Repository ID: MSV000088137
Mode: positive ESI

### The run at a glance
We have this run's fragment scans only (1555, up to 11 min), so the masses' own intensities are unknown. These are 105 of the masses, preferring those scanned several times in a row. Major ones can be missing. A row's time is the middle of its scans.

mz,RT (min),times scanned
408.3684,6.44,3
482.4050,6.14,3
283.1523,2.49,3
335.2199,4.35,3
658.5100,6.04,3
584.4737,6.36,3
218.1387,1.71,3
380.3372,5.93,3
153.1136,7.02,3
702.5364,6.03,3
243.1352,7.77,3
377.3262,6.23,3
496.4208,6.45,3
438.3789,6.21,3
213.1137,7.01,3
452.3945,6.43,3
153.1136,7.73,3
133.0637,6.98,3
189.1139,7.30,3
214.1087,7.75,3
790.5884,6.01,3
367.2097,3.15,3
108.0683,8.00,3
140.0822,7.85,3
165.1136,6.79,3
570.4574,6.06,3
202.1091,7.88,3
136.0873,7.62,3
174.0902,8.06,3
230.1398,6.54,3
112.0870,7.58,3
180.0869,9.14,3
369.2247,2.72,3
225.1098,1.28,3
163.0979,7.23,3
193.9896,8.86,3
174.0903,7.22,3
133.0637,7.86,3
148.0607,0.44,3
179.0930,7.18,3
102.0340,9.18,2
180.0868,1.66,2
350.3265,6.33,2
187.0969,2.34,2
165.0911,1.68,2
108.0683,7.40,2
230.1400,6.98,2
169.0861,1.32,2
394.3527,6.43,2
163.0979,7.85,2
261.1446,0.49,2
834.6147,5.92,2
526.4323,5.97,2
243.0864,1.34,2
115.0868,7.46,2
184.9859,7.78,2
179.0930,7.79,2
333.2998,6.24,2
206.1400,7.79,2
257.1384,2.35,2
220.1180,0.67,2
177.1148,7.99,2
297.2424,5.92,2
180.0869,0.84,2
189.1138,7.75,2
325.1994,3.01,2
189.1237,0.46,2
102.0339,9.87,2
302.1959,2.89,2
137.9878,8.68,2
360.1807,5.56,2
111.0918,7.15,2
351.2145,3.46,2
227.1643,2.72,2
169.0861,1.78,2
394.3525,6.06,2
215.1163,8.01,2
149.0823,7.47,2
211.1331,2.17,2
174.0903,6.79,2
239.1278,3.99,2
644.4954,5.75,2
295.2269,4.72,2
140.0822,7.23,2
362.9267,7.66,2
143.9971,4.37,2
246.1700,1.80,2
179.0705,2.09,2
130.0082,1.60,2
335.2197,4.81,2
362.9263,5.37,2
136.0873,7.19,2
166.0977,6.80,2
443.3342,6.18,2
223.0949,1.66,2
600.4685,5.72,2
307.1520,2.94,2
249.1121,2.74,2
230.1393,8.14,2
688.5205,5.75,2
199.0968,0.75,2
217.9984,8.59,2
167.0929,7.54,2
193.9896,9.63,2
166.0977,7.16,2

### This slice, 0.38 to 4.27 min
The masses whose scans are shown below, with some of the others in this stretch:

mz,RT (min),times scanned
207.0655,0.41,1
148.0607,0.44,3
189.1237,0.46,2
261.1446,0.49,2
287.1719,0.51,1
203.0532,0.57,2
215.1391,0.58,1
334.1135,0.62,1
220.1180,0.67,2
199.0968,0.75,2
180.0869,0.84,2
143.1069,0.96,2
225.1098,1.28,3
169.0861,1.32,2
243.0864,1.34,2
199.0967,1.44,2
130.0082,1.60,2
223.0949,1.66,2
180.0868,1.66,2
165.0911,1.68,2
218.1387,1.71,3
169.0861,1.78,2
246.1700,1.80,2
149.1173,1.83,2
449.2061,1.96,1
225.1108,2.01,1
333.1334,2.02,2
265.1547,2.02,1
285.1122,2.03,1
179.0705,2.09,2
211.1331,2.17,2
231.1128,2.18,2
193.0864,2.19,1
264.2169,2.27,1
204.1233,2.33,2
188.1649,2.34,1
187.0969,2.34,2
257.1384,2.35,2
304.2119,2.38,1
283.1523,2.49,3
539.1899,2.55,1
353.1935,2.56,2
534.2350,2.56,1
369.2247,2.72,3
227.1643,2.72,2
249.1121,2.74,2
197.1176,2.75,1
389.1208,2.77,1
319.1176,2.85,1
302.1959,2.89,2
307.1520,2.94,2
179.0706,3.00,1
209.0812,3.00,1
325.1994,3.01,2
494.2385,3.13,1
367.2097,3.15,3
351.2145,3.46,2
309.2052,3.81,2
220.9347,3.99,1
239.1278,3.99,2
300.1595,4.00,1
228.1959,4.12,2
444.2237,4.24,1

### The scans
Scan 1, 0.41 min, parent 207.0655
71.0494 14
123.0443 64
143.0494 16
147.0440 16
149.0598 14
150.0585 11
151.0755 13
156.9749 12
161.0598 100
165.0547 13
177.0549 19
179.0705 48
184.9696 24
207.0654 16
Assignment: The ion is C11H11O4+. Estimated probability 1.00.
Peak formulas, by exact mass:
- 71.0494 C4H7O+ loss of C7H4O3
- 123.0443 C7H7O2+ loss of C4H4O2
- 143.0494 C10H7O+ loss of CH2O2 + H2O
- 147.0440 C9H7O2+ loss of C2H4O2
- 149.0598 C9H9O2+ loss of C2H2O2
- 151.0755 C9H11O2+ loss of C2O2
- 161.0598 C10H9O2+ loss of CH2O2
- 165.0547 C9H9O3+ loss of C2H2O
- 177.0549 C10H9O3+ loss of CH2O
- 179.0705 C10H11O3+ loss of CO
- 207.0654 C11H11O4+ precursor

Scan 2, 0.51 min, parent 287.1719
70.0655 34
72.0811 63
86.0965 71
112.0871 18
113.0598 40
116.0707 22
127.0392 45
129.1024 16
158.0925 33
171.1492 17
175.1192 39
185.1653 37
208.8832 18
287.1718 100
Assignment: Ion C12H23N4O4+, likely [M+H]+ of C12H22N4O4; structure open. Estimated probability 0.95.
Ranked candidates for C12H22N4O4 [M+H]+:
- CC(=O)CCCC(=O)NC(CCCNC(=N)N)C(=O)O (in silico) 0.12
- CCC(=O)CCC(=O)NC(CCCNC(=N)N)C(=O)O (in silico) 0.03
- not listed 0.85
Peak formulas, by exact mass:
- 70.0655 C4H8N+
- 72.0811 C4H10N+
- 86.0965 C5H12N+
- 112.0871 C5H10N3+ loss of C7H13NO4
- 113.0598 C6H9O2+ loss of C6H14N4O2
- 116.0707 C5H10NO2+ loss of C7H13N3O2
- 127.0392 C6H7O3+ loss of C6H16N4O
- 129.1024 C6H13N2O+ loss of C6H10N2O3
- 158.0925 C6H12N3O2+ loss of C6H11NO2
- 171.1492 C9H19N2O+ loss of C3H4N2O3
- 175.1192 C6H15N4O2+ loss of C6H8O2
- 185.1653 C10H21N2O+ loss of C2H2N2O3
- 287.1718 C12H23N4O4+ precursor

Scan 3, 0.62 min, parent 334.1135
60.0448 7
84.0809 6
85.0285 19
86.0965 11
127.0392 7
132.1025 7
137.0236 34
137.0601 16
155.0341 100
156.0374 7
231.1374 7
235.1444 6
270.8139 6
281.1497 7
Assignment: Ion C13H20NO9+, likely [M+NH4]+ of C13H16O9; structure open. Estimated probability 0.93.
Ranked candidates for C13H16O9 [M+NH4]+:
- 2,3-dihydroxybenzoic acid 3-O-glucoside, O=C(O)c1cccc(OC2OC(CO)C(O)C(O)C2O)c1O 0.04
- 2,5-dihydroxybenzoic acid 2-O-glucoside, O=C(O)c1cc(O)ccc1OC1OC(CO)C(O)C(O)C1O 0.03
- gentisic acid 5-O-beta-glucoside, O=C(O)c1cc(OC2OC(CO)C(O)C(O)C2O)ccc1O 0.03
- not listed 0.90
Peak formulas, by exact mass:
- 85.0285 C4H5O2+
- 127.0392 C6H7O3+
- 137.0236 C7H5O3+ loss of C6H15NO6
- 137.0601 C8H9O2+ loss of C5H11NO7
- 155.0341 C7H7O4+ loss of C6H13NO5

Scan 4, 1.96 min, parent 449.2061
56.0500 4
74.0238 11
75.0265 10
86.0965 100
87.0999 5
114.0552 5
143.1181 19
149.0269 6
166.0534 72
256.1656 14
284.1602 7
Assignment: Ion C18H33N4O7S+, likely [M+H]+ of C18H32N4O7S; structure open. Estimated probability 0.96. Likely class: Polypeptides.
Ranked candidates for C18H32N4O7S [M+H]+:
- CC(=O)NC(C)C(=O)NCC(=O)NC(CC(C)C)C(=O)NC(CCS(C)=O)C(=O)O (in silico) 0.06
- CCC(C)C(NC(=O)CNC(=O)C(C)NC(C)=O)C(=O)NC(CCS(C)=O)C(=O)O (in silico) 0.04
- not listed 0.90
Peak formulas, by exact mass:
- 56.0500 C3H6N+
- 74.0238 C2H4NO2+
- 75.0265 C3H7S+
- 86.0965 C5H12N+
- 114.0552 C5H8NO2+
- 143.1181 C7H15N2O+
- 149.0269 C5H9O3S+
- 166.0534 C5H12NO3S+
- 256.1656 C12H22N3O3+ loss of C6H11NO4S
- 284.1602 C13H22N3O4+ loss of C5H11NO3S

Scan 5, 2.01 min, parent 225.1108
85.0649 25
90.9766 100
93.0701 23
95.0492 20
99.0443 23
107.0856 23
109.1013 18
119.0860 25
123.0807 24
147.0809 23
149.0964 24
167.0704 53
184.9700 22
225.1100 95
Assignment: Low-mass fragments fit 149.0964 C10H13O+, 123.0807 C8H11O+, 119.0860 C9H11+, 109.1013 C8H13+, 107.0856 C8H11+, 99.0443 C5H7O2+, 95.0492 C6H7O+, 93.0701 C7H9+, 85.0649 C5H9O+. Formula: undetermined. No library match.

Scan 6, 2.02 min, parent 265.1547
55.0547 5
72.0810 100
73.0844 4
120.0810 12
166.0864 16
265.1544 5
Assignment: Tentatively Valylphenylalanine, CC(C)C(N)C(=O)NC(Cc1ccccc1)C(=O)O or a related isomer (C14H20N2O3, [M+H]+). Estimated probability 0.58. Likely class: Carboxylic acids and derivatives.
Peak formulas, by exact mass:
- 55.0547 C4H7+
- 72.0810 C4H10N+ loss of C10H11NO3
- 120.0810 C8H10N+ loss of C6H11NO3
- 166.0864 C9H12NO2+ loss of C5H9NO
- 265.1544 C14H21N2O3+ precursor

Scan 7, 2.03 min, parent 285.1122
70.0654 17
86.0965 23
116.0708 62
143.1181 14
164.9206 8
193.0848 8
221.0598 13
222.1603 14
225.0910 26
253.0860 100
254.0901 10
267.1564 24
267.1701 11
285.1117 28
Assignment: Losses from the precursor: CH4O to 253.0860, C2H4O2 to 225.0910. Low-mass fragments fit 143.1181 C7H15N2O+, 116.0708 C5H10NO2+, 86.0965 C5H12N+, 70.0654 C4H8N+. Formula: undetermined. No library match.

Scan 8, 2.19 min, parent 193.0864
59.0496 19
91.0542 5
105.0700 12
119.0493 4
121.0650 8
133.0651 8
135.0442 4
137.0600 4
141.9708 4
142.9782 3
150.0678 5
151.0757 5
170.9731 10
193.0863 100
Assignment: The ion is C11H13O3+. Estimated probability 1.00.
Peak formulas, by exact mass:
- 59.0496 C3H7O+ loss of C8H6O2
- 91.0542 C7H7+ loss of C4H6O3
- 105.0700 C8H9+ loss of C3H4O3
- 119.0493 C8H7O+ loss of C3H6O2
- 121.0650 C8H9O+ loss of C3H4O2
- 133.0651 C9H9O+ loss of C2H4O2
- 135.0442 C8H7O2+ loss of C3H6O
- 137.0600 C8H9O2+ loss of C3H4O
- 150.0678 C9H10O2+•
- 151.0757 C9H11O2+ loss of C2H2O
- 193.0863 C11H13O3+ precursor

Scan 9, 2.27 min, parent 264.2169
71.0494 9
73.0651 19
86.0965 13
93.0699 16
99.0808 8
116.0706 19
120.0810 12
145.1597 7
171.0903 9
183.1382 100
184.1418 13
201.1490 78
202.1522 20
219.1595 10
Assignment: The ion is C13H30NO4+. Estimated probability 0.91.
Peak formulas, by exact mass:
- 71.0494 C4H7O+
- 73.0651 C4H9O+ loss of C9H21NO3
- 93.0699 C7H9+
- 99.0808 C6H11O+
- 145.1597 C9H21O+ loss of C4H9NO3
- 183.1382 C11H19O2+
- 201.1490 C11H21O3+
- 219.1595 C11H23O4+ loss of C2H7N

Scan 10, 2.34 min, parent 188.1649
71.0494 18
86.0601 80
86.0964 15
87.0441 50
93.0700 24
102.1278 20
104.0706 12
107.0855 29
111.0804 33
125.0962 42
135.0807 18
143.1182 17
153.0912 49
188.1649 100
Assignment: Ion C10H22NO2+, likely [M+H]+ of C10H21NO2; structure open. Estimated probability 0.96.
Peak formulas, by exact mass:
- 71.0494 C4H7O+ loss of C6H15NO
- 86.0601 C4H8NO+ loss of C6H14O
- 86.0964 C5H12N+ loss of C5H10O2
- 87.0441 C4H7O2+ loss of C6H15N
- 93.0700 C7H9+
- 102.1278 C6H16N+ loss of C4H6O2
- 104.0706 C4H10NO2+ loss of C6H12
- 107.0855 C8H11+
- 111.0804 C7H11O+
- 125.0962 C8H13O+
- 188.1649 C10H22NO2+ precursor

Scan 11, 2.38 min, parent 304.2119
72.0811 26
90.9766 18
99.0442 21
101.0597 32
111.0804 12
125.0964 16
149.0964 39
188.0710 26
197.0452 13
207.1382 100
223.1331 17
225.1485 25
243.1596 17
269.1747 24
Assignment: Ion formula probably C15H30NO5+. Estimated probability 0.85.
Peak formulas, by exact mass:
- 99.0442 C5H7O2+
- 101.0597 C5H9O2+
- 111.0804 C7H11O+ loss of C8H19NO4
- 125.0964 C8H13O+ loss of C7H17NO4
- 149.0964 C10H13O+
- 207.1382 C13H19O2+
- 223.1331 C13H19O3+
- 225.1485 C13H21O3+
- 243.1596 C13H23O4+ loss of C2H7NO
- 269.1747 C15H25O4+ loss of H2O + NH3

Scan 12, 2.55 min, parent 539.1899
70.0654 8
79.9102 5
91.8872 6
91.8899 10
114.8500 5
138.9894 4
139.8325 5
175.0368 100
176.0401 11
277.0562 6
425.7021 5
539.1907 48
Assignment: Tentatively COc1cc(C(O)C(CO)Oc2ccc(C(O)C(CO)c3ccc(O)c(OC)c3)cc2OC)ccc1O or a related isomer (C27H32O10, [M+Na]+). Estimated probability 0.52. Likely class: Dibenzylbutane lignans. Another ion of the same compound would help confirm this.
Peak formulas, by exact mass:
- 175.0368 C8H8NaO3+
- 277.0562 C10H13O9+
- 539.1907 C27H32NaO10+ precursor

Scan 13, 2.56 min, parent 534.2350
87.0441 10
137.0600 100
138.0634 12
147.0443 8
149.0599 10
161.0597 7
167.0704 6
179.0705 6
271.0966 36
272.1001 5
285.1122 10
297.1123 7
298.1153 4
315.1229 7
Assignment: Comes out with scan 12, and together they fit one molecule, C27H32O10, as [M+Na]+ there and [M+NH4]+ here. So this ion is probably C27H36NO10+.
Ranked candidates for C27H32O10 [M+NH4]+:
- COc1cc(C(O)C(CO)Oc2ccc(C(O)C(CO)c3ccc(O)c(OC)c3)cc2OC)ccc1O 0.44
- COc1cc(C(O)C(CO)Oc2ccc(C(O)C(CO)Oc3ccccc3OC)cc2OC)ccc1O 0.06
- not listed 0.50
Peak formulas, by exact mass:
- 87.0441 C4H7O2+
- 137.0600 C8H9O2+
- 147.0443 C9H7O2+
- 149.0599 C9H9O2+
- 161.0597 C10H9O2+
- 167.0704 C9H11O3+
- 179.0705 C10H11O3+
- 271.0966 C16H15O4+
- 285.1122 C17H17O4+
- 297.1123 C18H17O4+
- 315.1229 C18H19O5+

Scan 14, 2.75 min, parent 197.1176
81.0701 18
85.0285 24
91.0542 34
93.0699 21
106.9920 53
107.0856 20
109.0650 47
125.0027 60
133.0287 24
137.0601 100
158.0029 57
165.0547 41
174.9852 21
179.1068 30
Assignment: The ion is C11H17O3+. Estimated probability 0.92.
Peak formulas, by exact mass:
- 81.0701 C6H9+ loss of C5H8O3
- 85.0285 C4H5O2+ loss of C7H12O
- 91.0542 C7H7+ loss of C4H10O3
- 93.0699 C7H9+ loss of C4H8O3
- 107.0856 C8H11+ loss of C3H6O3
- 109.0650 C7H9O+ loss of C4H8O2
- 137.0601 C8H9O2+ loss of C3H8O
- 179.1068 C11H15O2+ loss of H2O

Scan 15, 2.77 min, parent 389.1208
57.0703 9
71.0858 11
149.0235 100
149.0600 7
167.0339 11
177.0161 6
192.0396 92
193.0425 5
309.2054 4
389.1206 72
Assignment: Ion C18H22NaO8+, likely [M+Na]+ of C18H22O8; structure open. Estimated probability 0.92.
Peak formulas, by exact mass:
- 57.0703 C4H9+
- 71.0858 C5H11+
- 149.0235 C8H5O3+
- 149.0600 C9H9O2+
- 167.0339 C8H7O4+
- 177.0161 C7H6NaO4+
- 192.0396 C8H9NaO4+•
- 389.1206 C18H22NaO8+ precursor

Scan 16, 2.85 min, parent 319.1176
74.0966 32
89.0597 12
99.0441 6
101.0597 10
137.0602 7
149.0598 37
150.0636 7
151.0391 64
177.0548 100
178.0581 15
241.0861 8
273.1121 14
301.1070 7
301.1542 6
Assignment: Ion C17H19O6+, likely [M+H]+ of C17H18O6; structure open. Estimated probability 0.94.
Ranked candidates for C17H18O6 [M+H]+:
- COc1cc(C(=O)C(CO)c2ccc(O)c(OC)c2)ccc1O 0.41
- Erone, COc1cc(C(=O)C(CO)Oc2ccccc2OC)ccc1O 0.18
- COc1ccc(C(=O)C(O)Cc2ccc(O)c(OC)c2)c(O)c1 0.07
- COc1ccc(O)c(C(=O)C(CO)c2ccc(OC)c(O)c2)c1 0.04
- not listed 0.30
Peak formulas, by exact mass:
- 89.0597 C4H9O2+
- 99.0441 C5H7O2+
- 101.0597 C5H9O2+
- 137.0602 C8H9O2+ loss of C9H10O4
- 149.0598 C9H9O2+ loss of C8H10O4
- 151.0391 C8H7O3+ loss of C9H12O3
- 177.0548 C10H9O3+ loss of C7H10O3
- 241.0861 C15H13O3+ loss of C2H6O3
- 273.1121 C16H17O4+ loss of CH2O2
- 301.1070 C17H17O5+ loss of H2O

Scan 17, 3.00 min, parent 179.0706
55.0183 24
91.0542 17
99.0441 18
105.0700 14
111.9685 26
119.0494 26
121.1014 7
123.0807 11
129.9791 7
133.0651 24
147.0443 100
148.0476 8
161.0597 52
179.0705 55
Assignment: Level 3: C10H10O3 | [M+H]+ | Coniferyl aldehyde or isomer | COc1cc(C=CC=O)ccc1O.
Peak formulas, by exact mass:
- 55.0183 C3H3O+ loss of C7H8O2
- 91.0542 C7H7+ loss of C3H4O3
- 105.0700 C8H9+ loss of C2H2O3
- 119.0494 C8H7O+ loss of C2H4O2
- 133.0651 C9H9O+ loss of CH2O2
- 147.0443 C9H7O2+ loss of CH4O
- 161.0597 C10H9O2+ loss of H2O
- 179.0705 C10H11O3+ precursor

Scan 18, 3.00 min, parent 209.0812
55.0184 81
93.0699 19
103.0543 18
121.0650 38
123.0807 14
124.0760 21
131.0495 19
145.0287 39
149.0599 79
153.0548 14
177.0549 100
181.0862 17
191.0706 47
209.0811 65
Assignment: [M+H]+ of C11H12O4. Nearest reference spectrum Sinapaldehyde, COc1cc(C=CC=O)cc(OC)c1O; the fit is partial, so an isomer is as likely.
Peak formulas, by exact mass:
- 55.0184 C3H3O+ loss of C8H10O3
- 93.0699 C7H9+ loss of C4H4O4
- 103.0543 C8H7+ loss of C3H6O4
- 121.0650 C8H9O+ loss of C3H4O3
- 131.0495 C9H7O+ loss of C2H6O3
- 145.0287 C9H5O2+
- 149.0599 C9H9O2+ loss of C2H4O2
- 153.0548 C8H9O3+ loss of C3H4O
- 177.0549 C10H9O3+ loss of CH4O
- 191.0706 C11H11O3+ loss of H2O
- 209.0811 C11H13O4+ precursor

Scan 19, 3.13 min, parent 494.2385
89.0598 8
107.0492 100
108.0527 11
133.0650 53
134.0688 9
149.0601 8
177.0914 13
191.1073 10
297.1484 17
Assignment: 1,7-bis(4-hydroxyphenyl)-5-[(2R,3R,4S,5S,6R)-3,4,5-trihydroxy-6-(hydroxymethyl)oxan-2-yl]oxyheptan-3-one, C25H32O9, [M+NH4]+, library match (level 2). SMILES O=C(CCc1ccc(O)cc1)CC(CCc1ccc(O)cc1)OC1OC(CO)C(O)C(O)C1O Stereochemistry is not determined.
Peak formulas, by exact mass:
- 107.0492 C7H7O+
- 133.0650 C9H9O+
- 149.0601 C9H9O2+
- 177.0914 C11H13O2+
- 191.1073 C12H15O2+
- 297.1484 C19H21O3+ loss of C6H15NO6

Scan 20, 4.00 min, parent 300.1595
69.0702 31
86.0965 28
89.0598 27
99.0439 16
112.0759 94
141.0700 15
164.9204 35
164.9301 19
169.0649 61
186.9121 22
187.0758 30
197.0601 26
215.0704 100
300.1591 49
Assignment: Ion C18H22NO3+, likely [M+H]+ of C18H21NO3; structure open. Estimated probability 0.93.
Ranked candidates for C18H21NO3 [M+H]+:
- O=C(C=CC=CC=Cc1ccc(O)c(O)c1)N1CCCCC1 0.45
- O=C(CC=CC=Cc1ccc2c(c1)OCO2)N1CCCCC1 0.09
- not listed 0.46
Peak formulas, by exact mass:
- 69.0702 C5H9+
- 86.0965 C5H12N+
- 99.0439 C5H7O2+
- 112.0759 C6H10NO+ loss of C12H12O2
- 141.0700 C11H9+ loss of C7H13NO3
- 169.0649 C12H9O+ loss of C6H13NO2
- 187.0758 C12H11O2+ loss of C6H11NO
- 197.0601 C13H9O2+ loss of C5H13NO
- 215.0704 C13H11O3+ loss of C5H11N
- 300.1591 C18H22NO3+ precursor

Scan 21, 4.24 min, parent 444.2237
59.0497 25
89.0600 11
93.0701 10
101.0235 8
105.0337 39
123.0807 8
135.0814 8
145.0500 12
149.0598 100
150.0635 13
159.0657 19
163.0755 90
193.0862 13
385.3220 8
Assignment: Ion C21H34NO9+, likely [M+NH4]+ of C21H30O9; structure open. Estimated probability 0.94. Likely class: Benzene and substituted derivatives.
Peak formulas, by exact mass:
- 59.0497 C3H7O+
- 89.0600 C4H9O2+
- 93.0701 C7H9+
- 101.0235 C4H5O3+
- 105.0337 C7H5O+
- 123.0807 C8H11O+
- 135.0814 C9H11O+
- 145.0500 C6H9O4+
- 149.0598 C9H9O2+
- 159.0657 C7H11O4+
- 163.0755 C10H11O2+
- 193.0862 C11H13O3+

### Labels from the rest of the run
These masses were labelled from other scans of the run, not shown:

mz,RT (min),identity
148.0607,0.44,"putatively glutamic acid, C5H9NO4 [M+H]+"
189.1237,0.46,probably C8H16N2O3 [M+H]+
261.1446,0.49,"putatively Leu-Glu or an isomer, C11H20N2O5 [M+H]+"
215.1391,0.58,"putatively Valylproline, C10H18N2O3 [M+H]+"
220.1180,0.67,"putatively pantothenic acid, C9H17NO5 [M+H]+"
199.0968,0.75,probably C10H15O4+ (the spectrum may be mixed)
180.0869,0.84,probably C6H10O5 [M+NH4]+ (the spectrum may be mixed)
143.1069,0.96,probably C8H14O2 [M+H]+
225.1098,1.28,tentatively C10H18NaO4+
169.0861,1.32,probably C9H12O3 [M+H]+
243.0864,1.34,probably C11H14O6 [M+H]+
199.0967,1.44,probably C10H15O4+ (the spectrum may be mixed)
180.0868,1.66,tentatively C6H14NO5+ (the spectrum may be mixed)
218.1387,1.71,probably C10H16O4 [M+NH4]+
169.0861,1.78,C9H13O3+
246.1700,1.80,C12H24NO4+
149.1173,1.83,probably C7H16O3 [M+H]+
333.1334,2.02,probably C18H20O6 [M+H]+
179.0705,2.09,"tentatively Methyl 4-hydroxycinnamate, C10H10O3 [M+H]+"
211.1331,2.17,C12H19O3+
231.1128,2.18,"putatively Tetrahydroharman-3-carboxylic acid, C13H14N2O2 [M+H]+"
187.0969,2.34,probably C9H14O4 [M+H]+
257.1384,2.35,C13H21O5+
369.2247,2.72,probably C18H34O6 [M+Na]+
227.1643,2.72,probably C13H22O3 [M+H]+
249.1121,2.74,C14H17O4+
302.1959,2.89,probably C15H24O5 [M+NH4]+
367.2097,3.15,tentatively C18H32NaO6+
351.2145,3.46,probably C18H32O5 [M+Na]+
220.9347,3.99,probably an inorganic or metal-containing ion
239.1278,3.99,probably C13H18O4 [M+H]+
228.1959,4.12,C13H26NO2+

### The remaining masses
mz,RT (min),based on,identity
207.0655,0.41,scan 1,C11H11O4+
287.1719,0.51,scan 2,probably C12H22N4O4 [M+H]+
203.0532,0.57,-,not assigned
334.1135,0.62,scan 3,probably C13H16O9 [M+NH4]+
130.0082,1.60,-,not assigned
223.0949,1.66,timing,probably [M+Na]+ of the molecule that gives 218.1387 (C10H16O4)
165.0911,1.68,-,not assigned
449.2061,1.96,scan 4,probably C18H32N4O7S [M+H]+
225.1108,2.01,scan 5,not assigned
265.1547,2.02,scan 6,"tentatively Valylphenylalanine or an isomer, C14H20N2O3 [M+H]+"
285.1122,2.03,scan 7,not assigned
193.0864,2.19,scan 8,C11H13O3+
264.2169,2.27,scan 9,C13H30NO4+
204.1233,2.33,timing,probably [M+NH4]+ of the molecule that gives 187.0969 (C9H14O4)
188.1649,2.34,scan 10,probably C10H21NO2 [M+H]+
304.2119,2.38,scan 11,tentatively C15H30NO5+
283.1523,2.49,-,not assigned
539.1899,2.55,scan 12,"tentatively COc1cc(C(O)C(CO)Oc2ccc(C(O)C(CO)c3ccc(O)c(OC)c3)cc2OC)ccc1O or an isomer, C27H32O10 [M+Na]+"
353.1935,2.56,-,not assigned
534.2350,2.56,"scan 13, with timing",probably [M+NH4]+ of the molecule that gives 539.1899 (C27H32O10)
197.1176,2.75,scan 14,C11H17O3+
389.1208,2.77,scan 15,probably C18H22O8 [M+Na]+
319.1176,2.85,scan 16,probably C17H18O6 [M+H]+
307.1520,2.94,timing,probably [M+Na]+ of the molecule that gives 302.1959 (C15H24O5)
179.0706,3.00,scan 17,"tentatively Coniferyl aldehyde or an isomer, C10H10O3 [M+H]+"
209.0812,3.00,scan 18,"tentatively Sinapaldehyde or an isomer, C11H12O4 [M+H]+"
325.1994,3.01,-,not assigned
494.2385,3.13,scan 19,"putatively 1,7-bis(4-hydroxyphenyl)-5-[(2R,3R,4S,5S,6R)-3,4,5-trihydroxy-6-(hydroxymethyl)oxan-2-yl]oxyheptan-3-one or an isomer, C25H32O9 [M+NH4]+"
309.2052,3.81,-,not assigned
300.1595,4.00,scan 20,probably C18H21NO3 [M+H]+
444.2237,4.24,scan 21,probably C21H30O9 [M+NH4]+

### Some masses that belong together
- At 1.71 min, 2 masses probably come from one molecule, C10H16O4: 218.1387 [M+NH4]+ and 223.0949 [M+Na]+.
- At 2.34 min, 2 masses probably come from one molecule, C9H14O4: 187.0969 [M+H]+ and 204.1233 [M+NH4]+.
- At 2.55 min, 2 masses probably come from one molecule, tentatively COc1cc(C(O)C(CO)Oc2ccc(C(O)C(CO)c3ccc(O)c(OC)c3)cc2OC)ccc1O or an isomer (C27H32O10): 539.1899 [M+Na]+ and 534.2350 [M+NH4]+.
- At 2.89 min, 2 masses probably come from one molecule, C15H24O5: 302.1959 [M+NH4]+ and 307.1520 [M+Na]+.